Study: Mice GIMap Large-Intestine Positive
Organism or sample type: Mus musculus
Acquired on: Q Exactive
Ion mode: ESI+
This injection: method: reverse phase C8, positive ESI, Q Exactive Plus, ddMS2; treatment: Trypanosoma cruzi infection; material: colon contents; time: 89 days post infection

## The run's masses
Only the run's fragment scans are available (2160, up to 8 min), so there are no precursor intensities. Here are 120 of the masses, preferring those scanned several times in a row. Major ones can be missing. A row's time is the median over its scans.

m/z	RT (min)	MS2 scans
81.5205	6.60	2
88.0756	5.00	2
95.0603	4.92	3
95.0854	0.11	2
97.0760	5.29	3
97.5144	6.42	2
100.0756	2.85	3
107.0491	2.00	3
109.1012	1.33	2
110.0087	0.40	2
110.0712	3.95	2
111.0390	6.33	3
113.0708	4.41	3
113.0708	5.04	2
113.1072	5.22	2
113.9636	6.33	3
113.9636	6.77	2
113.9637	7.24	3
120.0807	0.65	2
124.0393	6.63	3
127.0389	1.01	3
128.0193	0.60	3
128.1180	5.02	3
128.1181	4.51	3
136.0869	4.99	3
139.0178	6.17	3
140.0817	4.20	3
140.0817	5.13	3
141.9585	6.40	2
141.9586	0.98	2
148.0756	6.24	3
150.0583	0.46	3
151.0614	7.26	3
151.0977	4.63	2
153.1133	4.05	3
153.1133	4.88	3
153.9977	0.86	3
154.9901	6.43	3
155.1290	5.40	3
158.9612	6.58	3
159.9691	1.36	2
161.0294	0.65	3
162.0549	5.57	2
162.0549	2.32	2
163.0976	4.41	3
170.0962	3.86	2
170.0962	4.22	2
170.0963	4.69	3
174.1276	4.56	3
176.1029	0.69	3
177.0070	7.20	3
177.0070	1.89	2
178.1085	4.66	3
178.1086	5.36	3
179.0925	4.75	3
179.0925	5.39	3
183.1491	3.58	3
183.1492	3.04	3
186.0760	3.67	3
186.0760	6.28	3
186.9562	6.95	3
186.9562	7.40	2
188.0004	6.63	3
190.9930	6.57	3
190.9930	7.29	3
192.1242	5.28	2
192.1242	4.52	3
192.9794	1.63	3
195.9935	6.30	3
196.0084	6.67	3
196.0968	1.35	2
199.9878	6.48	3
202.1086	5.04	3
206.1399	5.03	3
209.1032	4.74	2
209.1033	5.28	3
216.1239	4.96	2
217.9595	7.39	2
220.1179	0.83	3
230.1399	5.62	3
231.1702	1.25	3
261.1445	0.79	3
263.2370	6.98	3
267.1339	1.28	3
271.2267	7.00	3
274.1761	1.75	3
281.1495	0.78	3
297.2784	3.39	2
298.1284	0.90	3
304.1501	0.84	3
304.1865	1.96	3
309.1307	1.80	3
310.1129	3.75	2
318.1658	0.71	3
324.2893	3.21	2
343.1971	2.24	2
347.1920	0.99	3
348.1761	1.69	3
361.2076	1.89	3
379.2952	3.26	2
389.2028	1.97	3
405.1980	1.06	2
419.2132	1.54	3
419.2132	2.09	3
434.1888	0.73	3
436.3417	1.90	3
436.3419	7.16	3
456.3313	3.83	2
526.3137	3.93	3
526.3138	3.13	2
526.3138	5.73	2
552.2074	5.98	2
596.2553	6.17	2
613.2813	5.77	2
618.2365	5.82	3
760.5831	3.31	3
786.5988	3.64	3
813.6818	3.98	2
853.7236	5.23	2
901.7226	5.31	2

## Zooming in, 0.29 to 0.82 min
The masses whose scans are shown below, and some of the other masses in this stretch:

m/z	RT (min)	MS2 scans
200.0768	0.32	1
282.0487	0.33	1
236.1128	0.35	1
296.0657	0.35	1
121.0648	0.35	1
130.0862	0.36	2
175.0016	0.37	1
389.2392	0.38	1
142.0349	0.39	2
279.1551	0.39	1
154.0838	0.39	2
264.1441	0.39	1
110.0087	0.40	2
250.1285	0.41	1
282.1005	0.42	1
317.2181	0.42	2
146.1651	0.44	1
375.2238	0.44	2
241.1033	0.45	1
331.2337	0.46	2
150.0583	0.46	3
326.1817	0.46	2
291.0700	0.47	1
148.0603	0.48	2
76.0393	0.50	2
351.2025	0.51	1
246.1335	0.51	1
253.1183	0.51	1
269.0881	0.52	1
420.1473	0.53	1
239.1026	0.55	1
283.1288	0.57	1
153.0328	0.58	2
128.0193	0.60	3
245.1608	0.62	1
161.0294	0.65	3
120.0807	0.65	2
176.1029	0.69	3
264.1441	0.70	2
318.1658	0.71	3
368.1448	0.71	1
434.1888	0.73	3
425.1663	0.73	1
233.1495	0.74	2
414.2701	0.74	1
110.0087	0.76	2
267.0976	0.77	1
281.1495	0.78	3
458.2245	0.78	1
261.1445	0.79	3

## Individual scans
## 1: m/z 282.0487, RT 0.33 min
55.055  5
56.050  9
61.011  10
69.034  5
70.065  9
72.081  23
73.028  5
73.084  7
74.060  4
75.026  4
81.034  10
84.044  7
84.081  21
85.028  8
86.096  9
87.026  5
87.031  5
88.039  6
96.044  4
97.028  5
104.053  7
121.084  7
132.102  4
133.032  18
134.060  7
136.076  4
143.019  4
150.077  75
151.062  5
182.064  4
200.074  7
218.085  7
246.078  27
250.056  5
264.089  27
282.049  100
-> Fragments with one fitting formula: 151.062 C6H7N4O+, 150.077 C6H8N5+, 97.028 C5H5O2+, 96.044 C5H6NO+, 88.039 C3H6NO2+, 85.028 C4H5O2+, 84.044 C4H6NO+, 81.034 C5H5O+, 74.060 C3H8NO+, 73.028 C3H5O2+, 72.081 C4H10N+, 70.065 C4H8N+, 69.034 C4H5O+, 56.050 C3H6N+, 55.055 C4H7+. No formula scored well. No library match.

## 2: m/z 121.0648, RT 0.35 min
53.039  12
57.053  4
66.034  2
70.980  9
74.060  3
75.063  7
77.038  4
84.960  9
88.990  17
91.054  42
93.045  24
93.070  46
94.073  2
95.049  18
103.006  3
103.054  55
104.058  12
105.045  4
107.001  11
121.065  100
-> The ion is C8H9O+. A better scan would help confirm this. Confidence 0.96.
Assigned peaks: m/z 121.065 C8H9O+ precursor | m/z 103.054 C8H7+ (H2O lost) | m/z 95.049 C6H7O+ (C2H2 lost) | m/z 93.070 C7H9+ (CO lost) | m/z 91.054 C7H7+ (CH2O lost) | m/z 77.038 C6H5+ (C2H4O lost) | m/z 53.039 C4H5+ (C4H4O lost)

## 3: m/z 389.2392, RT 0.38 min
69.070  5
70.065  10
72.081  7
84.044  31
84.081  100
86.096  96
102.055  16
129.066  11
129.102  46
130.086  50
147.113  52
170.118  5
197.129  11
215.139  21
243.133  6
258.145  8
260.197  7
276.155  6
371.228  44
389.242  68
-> Level 3: related to the [M+H]+ ion of glutaminylleucyllysine, CC(C)CC(NC(=O)C(N)CCC(N)=O)C(=O)NC(CCCCN)C(=O)O, with +O -HN (+0.9840 Da). 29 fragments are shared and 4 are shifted. That gives C17H32N4O6 ([M+H]+). Likely change: NH replaced by O (such as amide to acid). The formula is firmer than the structure.
Assigned peaks: m/z 389.242 C17H33N4O6+ precursor | m/z 371.228 C17H31N4O5+ (H2O lost) | m/z 260.197 C12H26N3O3+ | m/z 258.145 C11H20N3O4+ | m/z 243.133 C11H19N2O4+ | m/z 215.139 C10H19N2O3+ | m/z 197.129 C10H17N2O2+ | m/z 170.118 C9H16NO2+ | m/z 147.113 C6H15N2O2+ | m/z 130.086 C6H12NO2+ | m/z 129.102 C6H13N2O+ | m/z 129.066 C5H9N2O2+ | m/z 102.055 C4H8NO2+ | m/z 86.096 C5H12N+ | m/z 84.081 C5H10N+ | m/z 84.044 C4H6NO+ | m/z 72.081 C4H10N+ | m/z 70.065 C4H8N+

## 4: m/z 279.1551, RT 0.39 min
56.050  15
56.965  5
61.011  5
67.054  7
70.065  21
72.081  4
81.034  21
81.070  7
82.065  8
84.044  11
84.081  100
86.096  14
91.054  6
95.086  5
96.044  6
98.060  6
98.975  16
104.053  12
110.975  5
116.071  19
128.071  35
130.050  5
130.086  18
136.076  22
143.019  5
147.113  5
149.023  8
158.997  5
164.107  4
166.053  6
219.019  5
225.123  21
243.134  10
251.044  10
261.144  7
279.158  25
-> Best ion formula, uncertain: C11H23N2O6+. Another ion of the same compound would help confirm this. Confidence 0.89.
Assigned peaks: m/z 279.158 C11H23N2O6+ precursor | m/z 261.144 C11H21N2O5+ (H2O lost) | m/z 243.134 C11H19N2O4+ (2 H2O lost) | m/z 225.123 C11H17N2O3+ (3 H2O lost) | m/z 164.107 C10H14NO+ | m/z 149.023 C8H5O3+ | m/z 147.113 C6H15N2O2+ | m/z 136.076 C8H10NO+ | m/z 130.086 C6H12NO2+ | m/z 130.050 C5H8NO3+ | m/z 128.071 C6H10NO2+ | m/z 116.071 C5H10NO2+ | m/z 98.060 C5H8NO+ | m/z 96.044 C5H6NO+ | m/z 95.086 C7H11+ | m/z 91.054 C7H7+ | m/z 86.096 C5H12N+ | m/z 84.081 C5H10N+ | m/z 84.044 C4H6NO+ | m/z 82.065 C5H8N+ | m/z 81.070 C6H9+ | m/z 81.034 C5H5O+ | m/z 72.081 C4H10N+ | m/z 70.065 C4H8N+ | m/z 67.054 C5H7+ | m/z 56.050 C3H6N+

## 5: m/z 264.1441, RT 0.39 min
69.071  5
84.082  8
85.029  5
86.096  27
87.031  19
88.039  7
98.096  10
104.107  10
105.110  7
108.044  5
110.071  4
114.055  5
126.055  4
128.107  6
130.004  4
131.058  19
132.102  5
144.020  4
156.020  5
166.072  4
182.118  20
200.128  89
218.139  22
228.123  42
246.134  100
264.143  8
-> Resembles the [M+H]+ spectrum of a known compound (CC(C)(C)C(N)C(=O)OCC(=O)C(O)C(O)C(O)CO, m/z 294.1547); the precursor differs by -CH2O. 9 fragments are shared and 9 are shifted. So [M+H]+ of C11H21NO6. The scaffold is a hypothesis.
Assigned peaks: m/z 264.143 C11H22NO6+ precursor | m/z 246.134 C11H20NO5+ (H2O lost) | m/z 228.123 C11H18NO4+ (2 H2O lost) | m/z 218.139 C10H20NO4+ (CH2O2 lost) | m/z 200.128 C10H18NO3+ (CH2O2 + H2O lost) | m/z 182.118 C10H16NO2+ | m/z 132.102 C6H14NO2+ | m/z 128.107 C7H14NO+ | m/z 126.055 C6H8NO2+ | m/z 98.096 C6H12N+ | m/z 86.096 C5H12N+ | m/z 85.029 C4H5O2+ | m/z 84.082 C5H10N+ | m/z 69.071 C5H9+

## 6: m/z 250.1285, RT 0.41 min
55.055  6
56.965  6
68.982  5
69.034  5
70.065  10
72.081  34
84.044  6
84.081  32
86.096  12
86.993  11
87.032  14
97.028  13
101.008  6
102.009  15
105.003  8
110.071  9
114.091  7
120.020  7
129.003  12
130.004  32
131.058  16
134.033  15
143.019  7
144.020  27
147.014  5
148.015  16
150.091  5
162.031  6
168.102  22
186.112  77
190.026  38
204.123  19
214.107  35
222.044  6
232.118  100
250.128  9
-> C10H20NO6+; most likely C10H19NO6 as [M+H]+. No structure assigned. Confidence 0.90. Likely class: Carboxylic acids and derivatives.
Assigned peaks: m/z 250.128 C10H20NO6+ precursor | m/z 232.118 C10H18NO5+ (H2O lost) | m/z 214.107 C10H16NO4+ (2 H2O lost) | m/z 204.123 C9H18NO4+ (CH2O2 lost) | m/z 186.112 C9H16NO3+ (CH2O2 + H2O lost) | m/z 168.102 C9H14NO2+ | m/z 150.091 C9H12NO+ | m/z 114.091 C6H12NO+ | m/z 97.028 C5H5O2+ | m/z 86.096 C5H12N+ | m/z 84.081 C5H10N+ | m/z 84.044 C4H6NO+ | m/z 72.081 C4H10N+ | m/z 70.065 C4H8N+ | m/z 69.034 C4H5O+ | m/z 55.055 C4H7+
Possible structures for C10H19NO6 [M+H]+ (probability): CC(C)C(NCC1(O)OCC(O)C1O)C(=O)O (in silico) (0.14) | CC(C)C(NCC(=O)C(O)C(O)CO)C(=O)O (0.13) | O=C(O)CCCCNCC1(O)OCC(O)C1O (0.04) | none of these (0.69)

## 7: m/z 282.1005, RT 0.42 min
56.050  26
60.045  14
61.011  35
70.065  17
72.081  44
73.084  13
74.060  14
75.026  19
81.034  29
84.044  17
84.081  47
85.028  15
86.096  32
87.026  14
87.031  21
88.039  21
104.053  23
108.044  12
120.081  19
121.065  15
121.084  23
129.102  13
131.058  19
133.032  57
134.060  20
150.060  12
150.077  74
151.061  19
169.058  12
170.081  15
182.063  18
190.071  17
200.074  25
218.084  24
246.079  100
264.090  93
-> C10H20NO6S+; most likely C10H19NO6S as [M+H]+. No structure assigned. Confidence 0.80.
Assigned peaks: m/z 264.090 C10H18NO5S+ (H2O lost) | m/z 246.079 C10H16NO4S+ (2 H2O lost) | m/z 218.084 C9H16NO3S+ (CH2O2 + H2O lost) | m/z 200.074 C9H14NO2S+ | m/z 190.071 C7H12NO5+ (C3H8OS lost) | m/z 182.063 C9H12NOS+ | m/z 170.081 C8H12NO3+ | m/z 134.060 C8H8NO+ | m/z 133.032 C5H9O2S+ | m/z 121.065 C8H9O+ | m/z 120.081 C8H10N+ | m/z 108.044 C6H6NO+ | m/z 104.053 C4H10NS+ | m/z 88.039 C3H6NO2+ | m/z 87.026 C4H7S+ | m/z 86.096 C5H12N+ | m/z 85.028 C4H5O2+ | m/z 84.081 C5H10N+ | m/z 84.044 C4H6NO+ | m/z 81.034 C5H5O+ | m/z 75.026 C3H7S+ | m/z 74.060 C3H8NO+ | m/z 72.081 C4H10N+ | m/z 70.065 C4H8N+ | m/z 61.011 C2H5S+ | m/z 60.045 C2H6NO+ | m/z 56.050 C3H6N+
Possible structures for C10H19NO6S [M+H]+ (probability): CSCCC(NCC(=O)C(O)C(O)CO)C(=O)O (0.11) | none of these (0.89)

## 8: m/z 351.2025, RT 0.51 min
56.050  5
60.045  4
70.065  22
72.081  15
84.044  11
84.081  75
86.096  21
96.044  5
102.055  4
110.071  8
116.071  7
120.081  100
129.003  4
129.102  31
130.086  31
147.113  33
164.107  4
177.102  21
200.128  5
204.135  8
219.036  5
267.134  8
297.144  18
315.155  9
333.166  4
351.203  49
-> C17H27N4O4+; most likely C17H26N4O4 as [M+H]+. No structure assigned. Confidence 0.99.
Assigned peaks: m/z 351.203 C17H27N4O4+ precursor | m/z 267.134 C13H19N2O4+ (C4H8N2 lost) | m/z 204.135 C8H18N3O3+ | m/z 200.128 C10H18NO3+ | m/z 177.102 C10H13N2O+ | m/z 164.107 C10H14NO+ | m/z 147.113 C6H15N2O2+ | m/z 130.086 C6H12NO2+ | m/z 129.102 C6H13N2O+ | m/z 120.081 C8H10N+ | m/z 116.071 C5H10NO2+ | m/z 110.071 C5H8N3+ | m/z 102.055 C4H8NO2+ | m/z 96.044 C5H6NO+ | m/z 86.096 C5H12N+ | m/z 84.081 C5H10N+ | m/z 84.044 C4H6NO+ | m/z 72.081 C4H10N+ | m/z 70.065 C4H8N+ | m/z 60.045 C2H6NO+ | m/z 56.050 C3H6N+
Possible structures for C17H26N4O4 [M+H]+ (probability): phenylalanylglycyllysine, NCCCCC(NC(=O)CNC(=O)C(N)Cc1ccccc1)C(=O)O (0.44) | glycylphenylalanyllysine, NCCCCC(NC(=O)C(Cc1ccccc1)NC(=O)CN)C(=O)O (0.12) | none of these (0.44)

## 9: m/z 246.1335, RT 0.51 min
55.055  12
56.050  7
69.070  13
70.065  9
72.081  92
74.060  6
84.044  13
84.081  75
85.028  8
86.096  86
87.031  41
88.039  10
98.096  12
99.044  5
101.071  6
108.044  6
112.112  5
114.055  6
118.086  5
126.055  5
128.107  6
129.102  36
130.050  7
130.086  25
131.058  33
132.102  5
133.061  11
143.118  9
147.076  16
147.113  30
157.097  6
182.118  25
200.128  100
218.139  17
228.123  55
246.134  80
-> The ion is C11H20NO5+. Confidence 0.95.
Assigned peaks: m/z 246.134 C11H20NO5+ precursor | m/z 228.123 C11H18NO4+ (H2O lost) | m/z 218.139 C10H20NO4+ (CO lost) | m/z 200.128 C10H18NO3+ (CH2O2 lost) | m/z 182.118 C10H16NO2+ (CH2O2 + H2O lost) | m/z 132.102 C6H14NO2+ | m/z 130.086 C6H12NO2+ | m/z 130.050 C5H8NO3+ | m/z 128.107 C7H14NO+ | m/z 126.055 C6H8NO2+ | m/z 118.086 C5H12NO2+ | m/z 114.055 C5H8NO2+ | m/z 112.112 C7H14N+ | m/z 108.044 C6H6NO+ | m/z 99.044 C5H7O2+ | m/z 98.096 C6H12N+ | m/z 88.039 C3H6NO2+ | m/z 86.096 C5H12N+ | m/z 85.028 C4H5O2+ | m/z 84.081 C5H10N+ | m/z 84.044 C4H6NO+ | m/z 74.060 C3H8NO+ | m/z 72.081 C4H10N+ | m/z 70.065 C4H8N+ | m/z 69.070 C5H9+ | m/z 56.050 C3H6N+ | m/z 55.055 C4H7+

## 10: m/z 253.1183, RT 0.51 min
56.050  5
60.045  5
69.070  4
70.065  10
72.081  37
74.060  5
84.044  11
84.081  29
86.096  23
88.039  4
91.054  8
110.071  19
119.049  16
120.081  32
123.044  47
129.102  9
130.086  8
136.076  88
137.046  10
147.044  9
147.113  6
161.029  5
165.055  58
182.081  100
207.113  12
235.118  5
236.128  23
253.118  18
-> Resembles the [M+H]+ spectrum of Tyr-C4:0 (CCCC(=O)NC(Cc1ccc(O)cc1)C(=O)O, m/z 252.1230); the precursor differs by +N -CH. 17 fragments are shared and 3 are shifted. Ion C12H17N2O4+, neutral C12H16N2O4. The scaffold is a hypothesis.
Assigned peaks: m/z 253.118 C12H17N2O4+ precursor | m/z 207.113 C11H15N2O2+ (CH2O2 lost) | m/z 182.081 C9H12NO3+ (C3H5NO lost) | m/z 165.055 C9H9O3+ (C3H8N2O lost) | m/z 147.044 C9H7O2+ | m/z 136.076 C8H10NO+ | m/z 130.086 C6H12NO2+ | m/z 129.102 C6H13N2O+ | m/z 123.044 C7H7O2+ | m/z 120.081 C8H10N+ | m/z 119.049 C8H7O+ | m/z 91.054 C7H7+ | m/z 88.039 C3H6NO2+ | m/z 86.096 C5H12N+ | m/z 84.081 C5H10N+ | m/z 84.044 C4H6NO+ | m/z 72.081 C4H10N+ | m/z 70.065 C4H8N+ | m/z 69.070 C5H9+ | m/z 56.050 C3H6N+

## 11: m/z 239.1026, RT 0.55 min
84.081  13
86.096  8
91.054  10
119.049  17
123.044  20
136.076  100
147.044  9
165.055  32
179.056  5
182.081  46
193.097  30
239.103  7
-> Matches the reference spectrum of Gly-Tyr. Formula C11H14N2O4, ion [M+H]+, structure NCC(=O)NC(Cc1ccc(O)cc1)C(=O)O.
Assigned peaks: m/z 239.103 C11H15N2O4+ precursor | m/z 193.097 C10H13N2O2+ (CH2O2 lost) | m/z 182.081 C9H12NO3+ (C2H3NO lost) | m/z 165.055 C9H9O3+ (C2H6N2O lost) | m/z 147.044 C9H7O2+ (C2H8N2O2 lost) | m/z 136.076 C8H10NO+ tyrosine immonium | m/z 123.044 C7H7O2+ | m/z 119.049 C8H7O+ | m/z 91.054 C7H7+ benzyl/tropylium

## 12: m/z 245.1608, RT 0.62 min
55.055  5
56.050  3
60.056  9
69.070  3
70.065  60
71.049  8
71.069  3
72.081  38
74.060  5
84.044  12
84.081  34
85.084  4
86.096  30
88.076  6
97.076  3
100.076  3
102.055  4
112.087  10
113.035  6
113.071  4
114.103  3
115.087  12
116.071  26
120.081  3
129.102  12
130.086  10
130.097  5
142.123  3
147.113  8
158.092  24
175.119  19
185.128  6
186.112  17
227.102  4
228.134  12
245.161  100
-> C10H21N4O3+; most likely C10H20N4O3 as [M+H]+. No structure assigned. Confidence 0.87.
Assigned peaks: m/z 245.161 C10H21N4O3+ precursor | m/z 228.134 C10H18N3O3+ (NH3 lost) | m/z 186.112 C9H16NO3+ (CH5N3 lost) | m/z 185.128 C9H17N2O2+ (CH4N2O lost) | m/z 175.119 C6H15N4O2+ (C4H6O lost) | m/z 158.092 C6H12N3O2+ (C4H9NO lost) | m/z 147.113 C6H15N2O2+ (C4H6N2O lost) | m/z 142.123 C8H16NO+ | m/z 130.097 C5H12N3O+ | m/z 130.086 C6H12NO2+ | m/z 129.102 C6H13N2O+ | m/z 120.081 C8H10N+ | m/z 116.071 C5H10NO2+ | m/z 115.087 C5H11N2O+ | m/z 114.103 C5H12N3+ | m/z 113.071 C5H9N2O+ | m/z 113.035 C4H5N2O2+ | m/z 112.087 C5H10N3+ | m/z 102.055 C4H8NO2+ | m/z 100.076 C5H10NO+ | m/z 97.076 C5H9N2+ | m/z 88.076 C4H10NO+ | m/z 86.096 C5H12N+ | m/z 84.081 C5H10N+ | m/z 84.044 C4H6NO+ | m/z 74.060 C3H8NO+ | m/z 72.081 C4H10N+ | m/z 71.049 C4H7O+ | m/z 70.065 C4H8N+ | m/z 69.070 C5H9+ | m/z 56.050 C3H6N+ | m/z 55.055 C4H7+
Possible structures for C10H20N4O3 [M+H]+ (probability): C4:0 N-Acyl Arginine, CCCC(=O)NC(CCCNC(=N)N)C(=O)O (in silico) (0.07) | CC(C)C(=O)NC(CCCNC(=N)N)C(=O)O (in silico) (0.04) | none of these (0.89)

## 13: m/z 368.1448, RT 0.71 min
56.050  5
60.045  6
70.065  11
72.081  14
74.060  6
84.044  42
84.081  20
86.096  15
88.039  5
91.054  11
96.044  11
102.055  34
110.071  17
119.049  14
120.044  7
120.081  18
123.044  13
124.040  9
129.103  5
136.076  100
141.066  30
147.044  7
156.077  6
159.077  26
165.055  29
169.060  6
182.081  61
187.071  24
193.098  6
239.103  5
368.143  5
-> C16H22N3O7+; most likely C16H21N3O7 as [M+H]+. No structure assigned. Confidence 0.99.
Assigned peaks: m/z 368.143 C16H22N3O7+ precursor | m/z 239.103 C11H15N2O4+ | m/z 193.098 C10H13N2O2+ | m/z 187.071 C7H11N2O4+ | m/z 182.081 C9H12NO3+ | m/z 169.060 C7H9N2O3+ | m/z 165.055 C9H9O3+ | m/z 159.077 C6H11N2O3+ | m/z 156.077 C6H10N3O2+ | m/z 147.044 C9H7O2+ | m/z 141.066 C6H9N2O2+ | m/z 136.076 C8H10NO+ | m/z 129.103 C6H13N2O+ | m/z 124.040 C6H6NO2+ | m/z 123.044 C7H7O2+ | m/z 120.081 C8H10N+ | m/z 120.044 C7H6NO+ | m/z 119.049 C8H7O+ | m/z 110.071 C5H8N3+ | m/z 102.055 C4H8NO2+ | m/z 96.044 C5H6NO+ | m/z 91.054 C7H7+ | m/z 88.039 C3H6NO2+ | m/z 86.096 C5H12N+ | m/z 84.081 C5H10N+ | m/z 84.044 C4H6NO+ | m/z 74.060 C3H8NO+ | m/z 72.081 C4H10N+ | m/z 70.065 C4H8N+ | m/z 60.045 C2H6NO+ | m/z 56.050 C3H6N+

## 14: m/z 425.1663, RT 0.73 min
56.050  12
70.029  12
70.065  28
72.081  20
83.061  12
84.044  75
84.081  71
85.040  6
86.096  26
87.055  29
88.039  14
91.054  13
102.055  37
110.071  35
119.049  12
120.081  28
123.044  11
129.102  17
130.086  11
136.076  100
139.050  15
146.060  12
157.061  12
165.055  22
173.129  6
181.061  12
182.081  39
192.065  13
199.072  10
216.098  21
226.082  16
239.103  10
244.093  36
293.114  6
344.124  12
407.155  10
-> Tentatively Asn-Glu-Tyr, NC(=O)CC(N)C(=O)NC(CCC(=O)O)C(=O)NC(Cc1ccc(O)cc1)C(=O)O or a related isomer (C18H24N4O8, [M+H]+). Confidence 0.52.
Assigned peaks: m/z 407.155 C18H23N4O7+ (H2O lost) | m/z 344.124 C17H18N3O5+ | m/z 293.114 C14H17N2O5+ | m/z 244.093 C9H14N3O5+ | m/z 239.103 C11H15N2O4+ | m/z 226.082 C9H12N3O4+ | m/z 216.098 C8H14N3O4+ | m/z 199.072 C8H11N2O4+ | m/z 192.065 C10H10NO3+ | m/z 182.081 C9H12NO3+ | m/z 181.061 C8H9N2O3+ | m/z 173.129 C8H17N2O2+ | m/z 165.055 C9H9O3+ | m/z 157.061 C6H9N2O3+ | m/z 146.060 C9H8NO+ | m/z 139.050 C6H7N2O2+ | m/z 136.076 C8H10NO+ | m/z 130.086 C6H12NO2+ | m/z 129.102 C6H13N2O+ | m/z 123.044 C7H7O2+ | m/z 120.081 C8H10N+ | m/z 119.049 C8H7O+ | m/z 110.071 C5H8N3+ | m/z 102.055 C4H8NO2+ | m/z 91.054 C7H7+ | m/z 88.039 C3H6NO2+ | m/z 87.055 C3H7N2O+ | m/z 86.096 C5H12N+ | m/z 85.040 C3H5N2O+ | m/z 84.081 C5H10N+ | m/z 84.044 C4H6NO+ | m/z 83.061 C4H7N2+ | m/z 72.081 C4H10N+ | m/z 70.065 C4H8N+ | m/z 70.029 C3H4NO+ | m/z 56.050 C3H6N+
Possible structures for C18H24N4O8 [M+H]+ (probability): Asn-Glu-Tyr, NC(=O)CC(N)C(=O)NC(CCC(=O)O)C(=O)NC(Cc1ccc(O)cc1)C(=O)O (0.45) | none of these (0.55)

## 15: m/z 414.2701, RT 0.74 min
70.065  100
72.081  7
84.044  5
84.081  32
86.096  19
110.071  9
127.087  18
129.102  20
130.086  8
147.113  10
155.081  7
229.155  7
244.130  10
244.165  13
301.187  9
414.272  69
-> C19H36N5O5+; most likely C19H35N5O5 as [M+H]+. No structure assigned. Confidence 0.96.
Assigned peaks: m/z 414.272 C19H36N5O5+ precursor | m/z 301.187 C13H25N4O4+ | m/z 244.165 C11H22N3O3+ | m/z 244.130 C10H18N3O4+ | m/z 229.155 C11H21N2O3+ | m/z 155.081 C7H11N2O2+ | m/z 147.113 C6H15N2O2+ | m/z 130.086 C6H12NO2+ | m/z 129.102 C6H13N2O+ | m/z 127.087 C6H11N2O+ | m/z 110.071 C5H8N3+ | m/z 86.096 C5H12N+ | m/z 84.081 C5H10N+ | m/z 84.044 C4H6NO+ | m/z 72.081 C4H10N+ | m/z 70.065 C4H8N+
Possible structures for C19H35N5O5 [M+H]+ (probability): CC(C)CC(N)C(=O)NCC(=O)N1CCCC1C(=O)NC(CCCCN)C(=O)O (in silico) (0.13) | CCC(C)C(N)C(=O)NCC(=O)N1CCCC1C(=O)NC(CCCCN)C(=O)O (in silico) (0.06) | none of these (0.81)

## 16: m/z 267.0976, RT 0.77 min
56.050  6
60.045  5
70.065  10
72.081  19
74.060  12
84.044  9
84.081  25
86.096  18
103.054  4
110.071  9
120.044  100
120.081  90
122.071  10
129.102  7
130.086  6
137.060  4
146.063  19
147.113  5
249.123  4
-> Tentatively Aminobenzoyl-glutamate, Nc1ccc(C(=O)NC(CCC(=O)O)C(=O)O)cc1 (C12H14N2O5, [M+H]+). Confidence 0.68.
Assigned peaks: m/z 137.060 C8H9O2+ | m/z 130.086 C6H12NO2+ | m/z 120.081 C8H10N+ | m/z 120.044 C7H6NO+ | m/z 103.054 C8H7+ | m/z 84.081 C5H10N+ | m/z 84.044 C4H6NO+ | m/z 74.060 C3H8NO+ | m/z 72.081 C4H10N+ | m/z 70.065 C4H8N+ | m/z 60.045 C2H6NO+ | m/z 56.050 C3H6N+
Possible structures for C12H14N2O5 [M+H]+ (probability): Aminobenzoyl-glutamate, Nc1ccc(C(=O)NC(CCC(=O)O)C(=O)O)cc1 (0.68) | none of these (0.32)

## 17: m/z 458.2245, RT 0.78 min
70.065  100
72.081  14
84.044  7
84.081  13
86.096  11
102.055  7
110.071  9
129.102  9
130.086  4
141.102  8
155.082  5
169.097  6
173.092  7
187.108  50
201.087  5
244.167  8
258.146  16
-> C19H32N5O8+; most likely C19H31N5O8 as [M+H]+. No structure assigned. Confidence 0.97.
Assigned peaks: m/z 258.146 C11H20N3O4+ | m/z 201.087 C8H13N2O4+ | m/z 187.108 C8H15N2O3+ | m/z 173.092 C7H13N2O3+ | m/z 169.097 C8H13N2O2+ | m/z 155.082 C7H11N2O2+ | m/z 141.102 C7H13N2O+ | m/z 130.086 C6H12NO2+ | m/z 129.102 C6H13N2O+ | m/z 110.071 C5H8N3+ | m/z 102.055 C4H8NO2+ | m/z 86.096 C5H12N+ | m/z 84.081 C5H10N+ | m/z 84.044 C4H6NO+ | m/z 72.081 C4H10N+ | m/z 70.065 C4H8N+

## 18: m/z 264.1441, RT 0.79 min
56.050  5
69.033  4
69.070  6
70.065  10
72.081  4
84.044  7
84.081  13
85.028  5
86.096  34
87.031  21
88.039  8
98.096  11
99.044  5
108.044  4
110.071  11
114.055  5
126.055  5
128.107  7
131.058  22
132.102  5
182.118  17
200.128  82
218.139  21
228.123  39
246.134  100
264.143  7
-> Level 3: related to the [M+H]+ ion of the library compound, CC(C)(C)C(N)C(=O)OCC(=O)C(O)C(O)C(O)CO, with -CH2O (-30.0106 Da). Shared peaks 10, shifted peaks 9. Ion C11H22NO6+, neutral C11H21NO6. The formula is firmer than the structure.
Assigned peaks: m/z 264.143 C11H22NO6+ precursor | m/z 246.134 C11H20NO5+ (H2O lost) | m/z 228.123 C11H18NO4+ (2 H2O lost) | m/z 218.139 C10H20NO4+ (CH2O2 lost) | m/z 200.128 C10H18NO3+ (CH2O2 + H2O lost) | m/z 182.118 C10H16NO2+ | m/z 132.102 C6H14NO2+ | m/z 128.107 C7H14NO+ | m/z 126.055 C6H8NO2+ | m/z 98.096 C6H12N+ | m/z 86.096 C5H12N+ | m/z 85.028 C4H5O2+ | m/z 84.081 C5H10N+ | m/z 69.070 C5H9+

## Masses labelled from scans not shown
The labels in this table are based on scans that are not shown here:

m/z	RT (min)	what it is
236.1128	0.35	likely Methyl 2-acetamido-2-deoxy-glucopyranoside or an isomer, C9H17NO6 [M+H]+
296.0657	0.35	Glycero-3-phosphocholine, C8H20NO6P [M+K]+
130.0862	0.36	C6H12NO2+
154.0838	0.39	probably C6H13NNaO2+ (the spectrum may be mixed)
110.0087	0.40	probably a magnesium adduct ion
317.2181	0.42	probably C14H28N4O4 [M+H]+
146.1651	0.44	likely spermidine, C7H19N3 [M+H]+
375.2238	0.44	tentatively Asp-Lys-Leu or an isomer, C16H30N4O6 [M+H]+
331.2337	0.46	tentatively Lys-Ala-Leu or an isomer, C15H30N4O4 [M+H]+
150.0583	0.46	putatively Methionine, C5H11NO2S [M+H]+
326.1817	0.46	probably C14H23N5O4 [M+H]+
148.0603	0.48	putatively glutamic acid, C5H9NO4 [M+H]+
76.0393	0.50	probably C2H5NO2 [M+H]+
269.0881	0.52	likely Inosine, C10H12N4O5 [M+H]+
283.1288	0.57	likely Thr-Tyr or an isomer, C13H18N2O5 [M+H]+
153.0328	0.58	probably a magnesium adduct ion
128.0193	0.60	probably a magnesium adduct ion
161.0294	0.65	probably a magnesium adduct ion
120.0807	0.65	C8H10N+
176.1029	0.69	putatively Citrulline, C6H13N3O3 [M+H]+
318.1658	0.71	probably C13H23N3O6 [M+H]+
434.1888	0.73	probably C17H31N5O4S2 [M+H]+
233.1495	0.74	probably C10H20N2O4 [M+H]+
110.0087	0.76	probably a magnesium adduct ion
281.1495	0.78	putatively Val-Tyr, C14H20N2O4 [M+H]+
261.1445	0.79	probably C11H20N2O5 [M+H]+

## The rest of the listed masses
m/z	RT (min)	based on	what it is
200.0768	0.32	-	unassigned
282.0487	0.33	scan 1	unassigned
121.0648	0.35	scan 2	probably C8H9O+
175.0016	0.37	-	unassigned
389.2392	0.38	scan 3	probably C17H32N4O6 [M+H]+
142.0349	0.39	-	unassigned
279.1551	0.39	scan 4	tentatively C11H23N2O6+
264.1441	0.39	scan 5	probably C11H21NO6 [M+H]+
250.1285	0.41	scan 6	probably C10H19NO6 [M+H]+
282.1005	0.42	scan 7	probably C10H19NO6S [M+H]+
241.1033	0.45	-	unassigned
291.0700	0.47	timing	probably [M+Na]+ of the molecule that gives 269.0881 (likely Inosine)
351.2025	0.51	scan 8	probably C17H26N4O4 [M+H]+
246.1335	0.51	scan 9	C11H20NO5+
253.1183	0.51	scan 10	probably C12H16N2O4 [M+H]+
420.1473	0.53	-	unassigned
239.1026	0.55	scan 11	putatively Gly-Tyr, C11H14N2O4 [M+H]+
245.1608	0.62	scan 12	probably C10H20N4O3 [M+H]+
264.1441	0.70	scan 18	probably C11H21NO6 [M+H]+
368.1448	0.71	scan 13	probably C16H21N3O7 [M+H]+
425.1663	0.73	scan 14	tentatively Asn-Glu-Tyr or an isomer, C18H24N4O8 [M+H]+
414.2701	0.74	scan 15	probably C19H35N5O5 [M+H]+
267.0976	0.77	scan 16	tentatively Aminobenzoyl-glutamate, C12H14N2O5 [M+H]+
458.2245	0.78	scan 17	probably C19H31N5O8 [M+H]+

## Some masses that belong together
- At 0.52 min, 2 masses probably come from one molecule, likely Inosine (C10H12N4O5): 269.0881 [M+H]+ and 291.0700 [M+Na]+.